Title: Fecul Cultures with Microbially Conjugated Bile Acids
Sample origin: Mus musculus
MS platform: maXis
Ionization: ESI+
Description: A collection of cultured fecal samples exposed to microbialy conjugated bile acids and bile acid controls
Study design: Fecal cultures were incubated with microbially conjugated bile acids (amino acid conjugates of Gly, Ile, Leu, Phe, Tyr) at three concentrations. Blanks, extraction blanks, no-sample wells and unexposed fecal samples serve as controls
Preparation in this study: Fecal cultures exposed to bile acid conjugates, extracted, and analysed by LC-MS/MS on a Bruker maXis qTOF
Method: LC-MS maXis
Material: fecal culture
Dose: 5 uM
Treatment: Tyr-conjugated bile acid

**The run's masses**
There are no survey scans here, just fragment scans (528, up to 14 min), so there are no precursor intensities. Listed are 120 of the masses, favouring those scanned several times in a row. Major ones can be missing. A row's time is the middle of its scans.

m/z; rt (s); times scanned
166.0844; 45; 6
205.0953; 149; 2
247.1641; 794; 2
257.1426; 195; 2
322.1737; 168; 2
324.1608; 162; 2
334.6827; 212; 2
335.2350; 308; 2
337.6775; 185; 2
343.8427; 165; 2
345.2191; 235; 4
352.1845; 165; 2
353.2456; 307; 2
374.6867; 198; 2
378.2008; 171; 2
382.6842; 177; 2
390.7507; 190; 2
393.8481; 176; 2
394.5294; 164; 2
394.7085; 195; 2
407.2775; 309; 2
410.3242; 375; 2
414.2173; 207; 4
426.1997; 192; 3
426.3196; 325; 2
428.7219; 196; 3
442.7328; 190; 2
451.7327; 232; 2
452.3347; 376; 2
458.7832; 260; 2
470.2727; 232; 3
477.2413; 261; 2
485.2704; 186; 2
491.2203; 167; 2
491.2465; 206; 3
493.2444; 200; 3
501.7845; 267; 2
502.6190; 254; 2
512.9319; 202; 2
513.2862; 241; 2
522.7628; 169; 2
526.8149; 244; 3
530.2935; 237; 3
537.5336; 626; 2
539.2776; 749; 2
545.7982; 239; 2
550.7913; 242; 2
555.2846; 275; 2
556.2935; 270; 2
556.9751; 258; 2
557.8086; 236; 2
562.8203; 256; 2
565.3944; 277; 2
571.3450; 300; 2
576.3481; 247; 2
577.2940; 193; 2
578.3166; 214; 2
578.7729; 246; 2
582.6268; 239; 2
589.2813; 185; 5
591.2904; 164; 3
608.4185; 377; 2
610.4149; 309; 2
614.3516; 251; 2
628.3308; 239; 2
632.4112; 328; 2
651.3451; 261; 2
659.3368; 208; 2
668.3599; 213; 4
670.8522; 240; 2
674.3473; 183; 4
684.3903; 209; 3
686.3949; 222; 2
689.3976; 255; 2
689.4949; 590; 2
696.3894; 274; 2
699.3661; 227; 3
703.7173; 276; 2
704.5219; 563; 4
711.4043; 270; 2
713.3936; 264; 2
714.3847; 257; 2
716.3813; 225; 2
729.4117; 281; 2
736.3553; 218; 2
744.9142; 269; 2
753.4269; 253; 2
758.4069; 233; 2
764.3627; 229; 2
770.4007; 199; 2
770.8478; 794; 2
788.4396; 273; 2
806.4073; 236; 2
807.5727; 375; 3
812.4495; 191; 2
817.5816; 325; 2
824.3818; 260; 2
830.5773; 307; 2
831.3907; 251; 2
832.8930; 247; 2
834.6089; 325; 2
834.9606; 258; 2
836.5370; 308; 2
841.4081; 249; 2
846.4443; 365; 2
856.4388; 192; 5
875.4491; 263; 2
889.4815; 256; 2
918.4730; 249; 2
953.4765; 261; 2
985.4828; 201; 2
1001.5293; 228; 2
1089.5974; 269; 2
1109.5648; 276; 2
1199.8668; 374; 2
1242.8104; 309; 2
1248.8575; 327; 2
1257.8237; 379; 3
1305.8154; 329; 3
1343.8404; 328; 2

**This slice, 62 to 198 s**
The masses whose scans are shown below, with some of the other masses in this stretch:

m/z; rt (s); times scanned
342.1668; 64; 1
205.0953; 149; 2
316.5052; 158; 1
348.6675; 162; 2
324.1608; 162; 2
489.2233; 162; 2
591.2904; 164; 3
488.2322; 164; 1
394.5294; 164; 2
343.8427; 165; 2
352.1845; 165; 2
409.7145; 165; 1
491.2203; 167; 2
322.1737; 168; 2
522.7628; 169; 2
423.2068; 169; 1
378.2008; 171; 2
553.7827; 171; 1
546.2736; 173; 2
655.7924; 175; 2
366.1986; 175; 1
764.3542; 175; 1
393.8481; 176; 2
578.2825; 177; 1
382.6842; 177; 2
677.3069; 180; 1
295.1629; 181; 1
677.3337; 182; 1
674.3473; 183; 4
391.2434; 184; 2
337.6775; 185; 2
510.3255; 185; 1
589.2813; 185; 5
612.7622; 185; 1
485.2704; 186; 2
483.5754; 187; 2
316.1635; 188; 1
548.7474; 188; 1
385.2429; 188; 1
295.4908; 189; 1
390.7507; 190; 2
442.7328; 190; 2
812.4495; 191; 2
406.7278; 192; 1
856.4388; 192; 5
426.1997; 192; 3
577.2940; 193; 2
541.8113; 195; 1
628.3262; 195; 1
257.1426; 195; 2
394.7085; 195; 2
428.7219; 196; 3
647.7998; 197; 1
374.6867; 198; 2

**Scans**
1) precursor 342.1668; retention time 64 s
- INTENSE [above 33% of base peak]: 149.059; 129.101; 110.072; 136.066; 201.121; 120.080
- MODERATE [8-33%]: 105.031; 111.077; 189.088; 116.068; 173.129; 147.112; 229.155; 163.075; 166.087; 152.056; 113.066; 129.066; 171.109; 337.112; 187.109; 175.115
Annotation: Fragments with one fitting formula: 116.068 C5H10NO2+.

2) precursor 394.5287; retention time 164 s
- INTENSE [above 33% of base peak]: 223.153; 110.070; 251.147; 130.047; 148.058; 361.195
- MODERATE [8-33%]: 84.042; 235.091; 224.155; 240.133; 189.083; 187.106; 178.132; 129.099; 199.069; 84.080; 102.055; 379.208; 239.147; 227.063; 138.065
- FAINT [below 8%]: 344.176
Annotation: Fragments with one fitting formula: 102.055 C4H8NO2+, 84.080 C5H10N+.

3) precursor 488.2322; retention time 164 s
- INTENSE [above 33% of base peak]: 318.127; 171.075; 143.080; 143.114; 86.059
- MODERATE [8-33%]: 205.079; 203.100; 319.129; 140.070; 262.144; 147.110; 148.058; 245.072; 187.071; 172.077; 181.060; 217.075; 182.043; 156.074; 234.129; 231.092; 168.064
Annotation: C24H34N5O4S+; most likely C24H33N5O4S as [M+H]+. No structure assigned. This scan alone may not settle the call. Estimated probability 0.71.
Assigned peaks: 86.059 C4H8NO+; 140.070 C7H10NO2+; 143.080 C6H11N2O2+; 148.058 C5H10NO4+; 156.074 C6H10N3O2+; 168.064 C8H10NO3+; 171.075 C7H11N2O3+; 181.060 C8H9N2O3+; 187.071 C7H11N2O4+; 203.100 C8H15N2O4+; 205.079 C11H13N2S+; 234.129 C14H20NS+; 245.072 C13H13N2OS+
Structure candidates for C24H33N5O4S [M+H]+, most likely first: Cc1ncsc1-c1ccc(CNC(=O)C2CC(O)CN2C(=O)C(NC(=O)CN)C(C)(C)C)cc1, p=0.25; something else, p=0.75

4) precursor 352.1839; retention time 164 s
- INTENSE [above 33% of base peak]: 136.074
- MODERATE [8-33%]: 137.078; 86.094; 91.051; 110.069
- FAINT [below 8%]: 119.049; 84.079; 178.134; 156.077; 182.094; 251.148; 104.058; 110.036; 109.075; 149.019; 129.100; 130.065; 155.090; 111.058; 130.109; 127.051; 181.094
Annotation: Tentatively Tyr-Leu-Gly, CC(C)CC(NC(=O)C(N)Cc1ccc(O)cc1)C(=O)NCC(=O)O or a related isomer (C17H25N3O5, [M+H]+). Estimated probability 0.52.
Assigned peaks: 84.079 C5H10N+; 86.094 C5H12N+; 110.069 C5H8N3+; 119.049 C8H7O+; 136.074 C8H10NO+
Structure candidates for C17H25N3O5 [M+H]+, most likely first: Tyr-Leu-Gly, CC(C)CC(NC(=O)C(N)Cc1ccc(O)cc1)C(=O)NCC(=O)O, p=0.17; Tyr-Ile-Gly, CCC(C)C(NC(=O)C(N)Cc1ccc(O)cc1)C(=O)NCC(=O)O, p=0.05; something else, p=0.78

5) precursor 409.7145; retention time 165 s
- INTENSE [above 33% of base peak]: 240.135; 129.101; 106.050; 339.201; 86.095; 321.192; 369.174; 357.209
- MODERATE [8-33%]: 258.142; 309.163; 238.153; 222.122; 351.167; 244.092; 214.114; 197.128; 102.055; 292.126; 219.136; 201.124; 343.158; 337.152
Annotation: Fragments with one fitting formula: 102.055 C4H8NO2+, 86.095 C5H12N+.

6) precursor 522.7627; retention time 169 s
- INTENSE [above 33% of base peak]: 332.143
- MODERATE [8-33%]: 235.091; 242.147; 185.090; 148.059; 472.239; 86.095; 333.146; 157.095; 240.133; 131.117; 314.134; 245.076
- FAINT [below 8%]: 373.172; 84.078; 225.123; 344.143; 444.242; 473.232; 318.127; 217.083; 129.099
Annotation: Fragments with one fitting formula: 86.095 C5H12N+, 84.078 C5H10N+.

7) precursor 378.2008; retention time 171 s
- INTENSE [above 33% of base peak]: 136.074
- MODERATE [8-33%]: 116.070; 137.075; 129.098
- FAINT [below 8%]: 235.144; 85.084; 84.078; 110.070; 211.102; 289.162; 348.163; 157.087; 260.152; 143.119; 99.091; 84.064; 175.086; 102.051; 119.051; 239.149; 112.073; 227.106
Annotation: C19H28N3O5+; most likely C19H27N3O5 as [M+H]+. No structure assigned. This scan alone may not settle the call. Estimated probability 0.71.
Assigned peaks: 84.078 C5H10N+; 110.070 C5H8N3+; 116.070 C5H10NO2+; 136.074 C8H10NO+
Structure candidates for C19H27N3O5 [M+H]+, most likely first: Val-Tyr-Pro, CC(C)C(N)C(=O)NC(Cc1ccc(O)cc1)C(=O)N1CCCC1C(=O)O, p=0.10; Tyr-Val-Pro, CC(C)C(NC(=O)C(N)Cc1ccc(O)cc1)C(=O)N1CCCC1C(=O)O, p=0.08; something else, p=0.82

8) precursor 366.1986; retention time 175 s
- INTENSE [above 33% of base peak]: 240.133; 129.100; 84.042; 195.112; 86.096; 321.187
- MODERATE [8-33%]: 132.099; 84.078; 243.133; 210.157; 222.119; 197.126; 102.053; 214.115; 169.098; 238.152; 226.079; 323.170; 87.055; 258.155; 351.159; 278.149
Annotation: Best ion formula, uncertain: C18H28N3O5+. The call may need more than this one scan. Estimated probability 0.56.
Assigned peaks: 84.042 C4H6NO+; 86.096 C5H12N+; 87.055 C3H7N2O+; 102.053 C4H8NO2+; 129.100 C6H13N2O+; 132.099 C6H14NO2+; 169.098 C13H13+; 195.112 C10H15N2O2+; 197.126 C10H17N2O2+; 210.157 C11H20N3O+; 214.115 C9H16N3O3+; 226.079 C9H12N3O4+; 238.152 C12H20N3O2+; 240.133 C11H18N3O3+; 278.149 C14H20N3O3+
Structure candidates for C18H27N3O5 [M+H]+, most likely first: Ser-Phe-Leu, CC(C)CC(NC(=O)C(Cc1ccccc1)NC(=O)C(N)CO)C(=O)O, p=0.12; Ser-Phe-Ile, CCC(C)C(NC(=O)C(Cc1ccccc1)NC(=O)C(N)CO)C(=O)O, p=0.08; something else, p=0.80

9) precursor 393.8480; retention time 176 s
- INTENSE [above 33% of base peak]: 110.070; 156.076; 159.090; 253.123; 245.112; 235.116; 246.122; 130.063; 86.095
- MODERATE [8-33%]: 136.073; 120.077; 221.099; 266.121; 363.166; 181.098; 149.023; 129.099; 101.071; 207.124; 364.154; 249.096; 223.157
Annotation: Fragments with one fitting formula: 101.071 C4H9N2O+, 86.095 C5H12N+.

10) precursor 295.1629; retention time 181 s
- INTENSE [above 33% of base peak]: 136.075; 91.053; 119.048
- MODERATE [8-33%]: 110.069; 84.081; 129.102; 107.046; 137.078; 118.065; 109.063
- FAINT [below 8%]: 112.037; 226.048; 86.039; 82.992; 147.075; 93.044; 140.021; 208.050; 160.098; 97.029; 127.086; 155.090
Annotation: Likely H-Tyr-Leu-OH, CC(C)CC(NC(=O)C(N)Cc1ccc(O)cc1)C(=O)O or a close isomer (C15H22N2O4, [M+H]+). Estimated probability 0.89. Class: Carboxylic acids and derivatives.
Assigned peaks: 84.081 C5H10N+; 91.053 C7H7+; 109.063 C7H9O+; 112.037 C5H6NO2+; 118.065 C8H8N+; 119.048 C8H7O+; 129.102 C6H13N2O+; 136.075 C8H10NO+
Structure candidates for C15H22N2O4 [M+H]+, most likely first: H-Tyr-Leu-OH, CC(C)CC(NC(=O)C(N)Cc1ccc(O)cc1)C(=O)O, p=0.38; H-Tyr-Ile-OH, CCC(C)C(NC(=O)C(N)Cc1ccc(O)cc1)C(=O)O, p=0.09; something else, p=0.53

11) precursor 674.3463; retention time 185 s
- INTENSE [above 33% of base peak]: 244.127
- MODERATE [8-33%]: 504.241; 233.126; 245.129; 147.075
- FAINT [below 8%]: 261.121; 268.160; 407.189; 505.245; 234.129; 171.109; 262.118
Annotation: Tentatively CC(N)C(=O)NC(C(=O)N1CCCC1C(=O)NC(Cc1ccc(O)cc1)C(=O)N1CCCC1C(=O)NC(CCC(N)=O)C(=O)O)C(C)C or a related isomer (C32H47N7O9, [M+H]+). Estimated probability 0.50.
Assigned peaks: 147.075 C5H11N2O3+; 233.126 C13H17N2O2+; 261.121 C14H17N2O3+

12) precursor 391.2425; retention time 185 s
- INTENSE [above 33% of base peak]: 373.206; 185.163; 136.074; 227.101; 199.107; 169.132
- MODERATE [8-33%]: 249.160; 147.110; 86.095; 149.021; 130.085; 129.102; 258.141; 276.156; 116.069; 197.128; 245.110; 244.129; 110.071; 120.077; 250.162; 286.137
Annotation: Fragments with one fitting formula: 116.069 C5H10NO2+, 86.095 C5H12N+.

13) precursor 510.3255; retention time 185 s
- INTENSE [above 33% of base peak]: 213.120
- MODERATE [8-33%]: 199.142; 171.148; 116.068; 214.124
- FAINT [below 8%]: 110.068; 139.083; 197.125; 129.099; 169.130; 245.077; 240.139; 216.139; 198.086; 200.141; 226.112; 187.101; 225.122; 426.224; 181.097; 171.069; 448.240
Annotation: Likely CC(C)C(N)C(=O)NC(C(=O)NC(C(=O)N1CCCC1C(=O)N1CCCC1C(=O)O)C(C)C)C(C)C or a close isomer (C25H43N5O6, [M+H]+). Estimated probability 0.74. Class: Polypeptides.
Assigned peaks: 171.148 C9H19N2O+; 199.142 C10H19N2O2+; 213.120 C10H17N2O3+

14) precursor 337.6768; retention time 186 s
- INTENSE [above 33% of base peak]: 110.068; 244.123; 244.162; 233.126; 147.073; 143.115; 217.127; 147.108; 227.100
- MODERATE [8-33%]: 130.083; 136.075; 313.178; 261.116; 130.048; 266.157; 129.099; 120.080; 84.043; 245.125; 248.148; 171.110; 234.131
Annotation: No annotation.

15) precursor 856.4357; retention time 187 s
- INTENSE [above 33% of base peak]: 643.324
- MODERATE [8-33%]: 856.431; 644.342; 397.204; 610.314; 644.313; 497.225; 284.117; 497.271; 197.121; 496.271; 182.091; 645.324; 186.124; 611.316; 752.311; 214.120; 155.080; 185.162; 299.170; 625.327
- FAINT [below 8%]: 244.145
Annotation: C37H62N9O14+; most likely C37H61N9O14 as [M+H]+. No structure assigned. This scan alone may not settle the call. Estimated probability 0.79.
Assigned peaks: 155.080 C7H11N2O2+; 182.091 C8H12N3O2+; 185.162 C10H21N2O+; 214.120 C14H16NO+; 856.431 C37H62N9O14+ (precursor)

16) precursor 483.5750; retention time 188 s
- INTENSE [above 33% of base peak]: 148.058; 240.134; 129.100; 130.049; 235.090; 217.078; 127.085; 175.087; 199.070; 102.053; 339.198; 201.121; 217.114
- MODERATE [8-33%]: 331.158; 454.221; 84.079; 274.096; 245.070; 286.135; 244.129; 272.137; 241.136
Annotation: Fragments with one fitting formula: 102.053 C4H8NO2+, 84.079 C5H10N+.

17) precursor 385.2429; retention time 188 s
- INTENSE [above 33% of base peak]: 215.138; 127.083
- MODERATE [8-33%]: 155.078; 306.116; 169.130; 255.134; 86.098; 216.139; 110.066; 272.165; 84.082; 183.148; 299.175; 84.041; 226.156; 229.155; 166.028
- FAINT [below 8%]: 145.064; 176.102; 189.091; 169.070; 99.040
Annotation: C18H33N4O5+; most likely C18H32N4O5 as [M+H]+. No structure assigned. This scan alone may not settle the call. Estimated probability 0.71.
Assigned peaks: 84.082 C5H10N+; 145.064 C10H9O+; 155.078 C7H11N2O2+; 169.070 C6H9N4O2+; 176.102 C6H14N3O3+; 183.148 C10H19N2O+; 189.091 C12H13O2+; 215.138 C10H19N2O3+; 226.156 C16H20N+; 229.155 C16H21O+; 272.165 C17H22NO2+

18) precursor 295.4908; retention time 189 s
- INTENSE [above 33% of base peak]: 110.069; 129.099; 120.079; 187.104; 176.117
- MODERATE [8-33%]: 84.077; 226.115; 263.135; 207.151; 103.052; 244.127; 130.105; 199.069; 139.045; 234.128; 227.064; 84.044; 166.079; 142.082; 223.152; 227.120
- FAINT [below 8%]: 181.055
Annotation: Fragments with one fitting formula: 84.044 C4H6NO+.

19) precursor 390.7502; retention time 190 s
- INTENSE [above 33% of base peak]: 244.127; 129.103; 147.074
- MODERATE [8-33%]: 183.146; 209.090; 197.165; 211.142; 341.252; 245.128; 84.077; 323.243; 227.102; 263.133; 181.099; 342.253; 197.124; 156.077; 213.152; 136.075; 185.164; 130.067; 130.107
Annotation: Fragments with one fitting formula: 129.103 C6H13N2O+.

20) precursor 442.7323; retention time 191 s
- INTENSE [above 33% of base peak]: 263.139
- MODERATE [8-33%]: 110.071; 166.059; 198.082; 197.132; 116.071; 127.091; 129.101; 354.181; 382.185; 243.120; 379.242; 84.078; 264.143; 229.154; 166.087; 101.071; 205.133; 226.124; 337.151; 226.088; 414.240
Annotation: Fragments with one fitting formula: 116.071 C5H10NO2+, 101.071 C4H9N2O+, 84.078 C5H10N+.

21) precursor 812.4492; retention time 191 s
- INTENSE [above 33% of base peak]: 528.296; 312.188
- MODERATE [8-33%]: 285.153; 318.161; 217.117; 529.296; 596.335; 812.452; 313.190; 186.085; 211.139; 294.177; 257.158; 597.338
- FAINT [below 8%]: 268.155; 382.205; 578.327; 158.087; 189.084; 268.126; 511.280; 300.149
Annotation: C36H62N9O12+; most likely C36H61N9O12 as [M+H]+. No structure assigned. Estimated probability 0.78.
Assigned peaks: 257.158 C11H21N4O3+; 268.155 C15H18N5+; 812.452 C36H62N9O12+ (precursor)

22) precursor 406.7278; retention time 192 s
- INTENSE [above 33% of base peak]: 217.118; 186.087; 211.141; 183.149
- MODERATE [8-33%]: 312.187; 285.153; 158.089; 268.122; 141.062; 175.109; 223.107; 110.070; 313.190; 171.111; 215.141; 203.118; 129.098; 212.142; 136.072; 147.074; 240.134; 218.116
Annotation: Fragments with one fitting formula: 147.074 C5H11N2O3+.

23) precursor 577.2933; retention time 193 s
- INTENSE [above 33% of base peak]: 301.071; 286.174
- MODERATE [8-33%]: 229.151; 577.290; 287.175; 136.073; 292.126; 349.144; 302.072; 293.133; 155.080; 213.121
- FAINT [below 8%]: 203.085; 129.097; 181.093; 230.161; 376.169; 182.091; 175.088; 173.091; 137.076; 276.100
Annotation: C27H41N6O8+; most likely C27H40N6O8 as [M+H]+. No structure assigned. Estimated probability 0.85.
Assigned peaks: 155.080 C7H11N2O2+; 173.091 C7H13N2O3+; 182.091 C8H12N3O2+; 213.121 C10H17N2O3+; 229.151 C11H21N2O3+; 276.100 C18H14NO2+; 292.126 C14H18N3O4+; 577.290 C27H41N6O8+ (precursor)
Structure candidates for C27H40N6O8 [M+H]+, most likely first: CC(C)CC(NC(=O)C1CCCN1C(=O)CNC(=O)C(CCC(N)=O)NC(=O)C(N)Cc1ccc(O)cc1)C(=O)O (in silico), p=0.08; CCC(C)C(NC(=O)C1CCCN1C(=O)CNC(=O)C(CCC(N)=O)NC(=O)C(N)Cc1ccc(O)cc1)C(=O)O (in silico), p=0.03; something else, p=0.89

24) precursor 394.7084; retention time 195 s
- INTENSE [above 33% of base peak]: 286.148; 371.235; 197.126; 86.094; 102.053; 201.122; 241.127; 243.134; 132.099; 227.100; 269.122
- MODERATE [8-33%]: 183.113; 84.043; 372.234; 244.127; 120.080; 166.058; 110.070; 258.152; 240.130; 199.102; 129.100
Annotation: Fragments with one fitting formula: 102.053 C4H8NO2+, 86.094 C5H12N+.

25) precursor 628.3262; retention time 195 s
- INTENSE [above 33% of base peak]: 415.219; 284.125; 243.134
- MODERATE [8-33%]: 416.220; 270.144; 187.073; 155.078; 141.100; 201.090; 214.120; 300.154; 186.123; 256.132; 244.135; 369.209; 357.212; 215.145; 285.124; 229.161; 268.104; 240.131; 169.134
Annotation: C27H46N7O10+; most likely C27H45N7O10 as [M+H]+. No structure assigned. This scan alone may not settle the call. Estimated probability 0.92.
Assigned peaks: 141.100 C7H13N2O+; 169.134 C9H17N2O+; 186.123 C8H16N3O2+; 201.090 C13H13O2+; 214.120 C14H16NO+

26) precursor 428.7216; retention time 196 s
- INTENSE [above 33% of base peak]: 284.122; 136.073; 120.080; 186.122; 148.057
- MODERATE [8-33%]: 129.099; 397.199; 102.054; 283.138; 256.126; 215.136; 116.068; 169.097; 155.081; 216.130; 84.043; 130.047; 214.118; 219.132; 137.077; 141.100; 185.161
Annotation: Fragments with one fitting formula: 116.068 C5H10NO2+, 102.054 C4H8NO2+.

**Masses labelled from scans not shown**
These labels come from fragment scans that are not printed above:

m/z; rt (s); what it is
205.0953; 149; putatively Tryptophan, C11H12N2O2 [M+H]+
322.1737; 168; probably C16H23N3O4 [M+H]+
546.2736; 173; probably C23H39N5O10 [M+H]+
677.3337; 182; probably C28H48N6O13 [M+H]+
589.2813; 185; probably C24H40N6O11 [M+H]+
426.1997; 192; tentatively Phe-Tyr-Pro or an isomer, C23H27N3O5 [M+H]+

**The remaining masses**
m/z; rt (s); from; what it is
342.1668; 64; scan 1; unassigned
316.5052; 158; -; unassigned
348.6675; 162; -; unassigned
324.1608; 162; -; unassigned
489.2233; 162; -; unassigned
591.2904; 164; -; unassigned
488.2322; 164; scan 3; probably C24H33N5O4S [M+H]+
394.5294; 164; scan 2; unassigned
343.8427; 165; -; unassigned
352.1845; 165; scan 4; tentatively Tyr-Leu-Gly or an isomer, C17H25N3O5 [M+H]+
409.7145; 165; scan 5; unassigned
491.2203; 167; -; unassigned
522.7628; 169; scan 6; unassigned
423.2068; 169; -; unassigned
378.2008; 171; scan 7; probably C19H27N3O5 [M+H]+
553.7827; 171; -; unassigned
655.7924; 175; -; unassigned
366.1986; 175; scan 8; tentatively C18H28N3O5+
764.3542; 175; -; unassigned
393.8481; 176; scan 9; unassigned
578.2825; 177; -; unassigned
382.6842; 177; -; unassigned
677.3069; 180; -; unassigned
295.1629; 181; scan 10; likely H-Tyr-Leu-OH or an isomer, C15H22N2O4 [M+H]+
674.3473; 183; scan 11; tentatively CC(N)C(=O)NC(C(=O)N1CCCC1C(=O)NC(Cc1ccc(O)cc1)C(=O)N1CCCC1C(=O)NC(CCC(N)=O)C(=O)O)C(C)C or an isomer, C32H47N7O9 [M+H]+
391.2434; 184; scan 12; unassigned
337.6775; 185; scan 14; unassigned
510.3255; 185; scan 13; likely CC(C)C(N)C(=O)NC(C(=O)NC(C(=O)N1CCCC1C(=O)N1CCCC1C(=O)O)C(C)C)C(C)C or an isomer, C25H43N5O6 [M+H]+
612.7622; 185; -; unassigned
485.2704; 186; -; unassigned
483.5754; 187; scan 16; unassigned
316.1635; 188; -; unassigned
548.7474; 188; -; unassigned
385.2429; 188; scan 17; probably C18H32N4O5 [M+H]+
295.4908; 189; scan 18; unassigned
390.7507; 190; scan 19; unassigned
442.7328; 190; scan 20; unassigned
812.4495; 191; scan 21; probably C36H61N9O12 [M+H]+
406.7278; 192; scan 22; unassigned
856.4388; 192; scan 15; probably C37H61N9O14 [M+H]+
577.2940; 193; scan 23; probably C27H40N6O8 [M+H]+
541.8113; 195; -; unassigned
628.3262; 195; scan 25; probably C27H45N7O10 [M+H]+
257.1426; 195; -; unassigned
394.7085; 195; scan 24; unassigned
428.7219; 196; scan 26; unassigned
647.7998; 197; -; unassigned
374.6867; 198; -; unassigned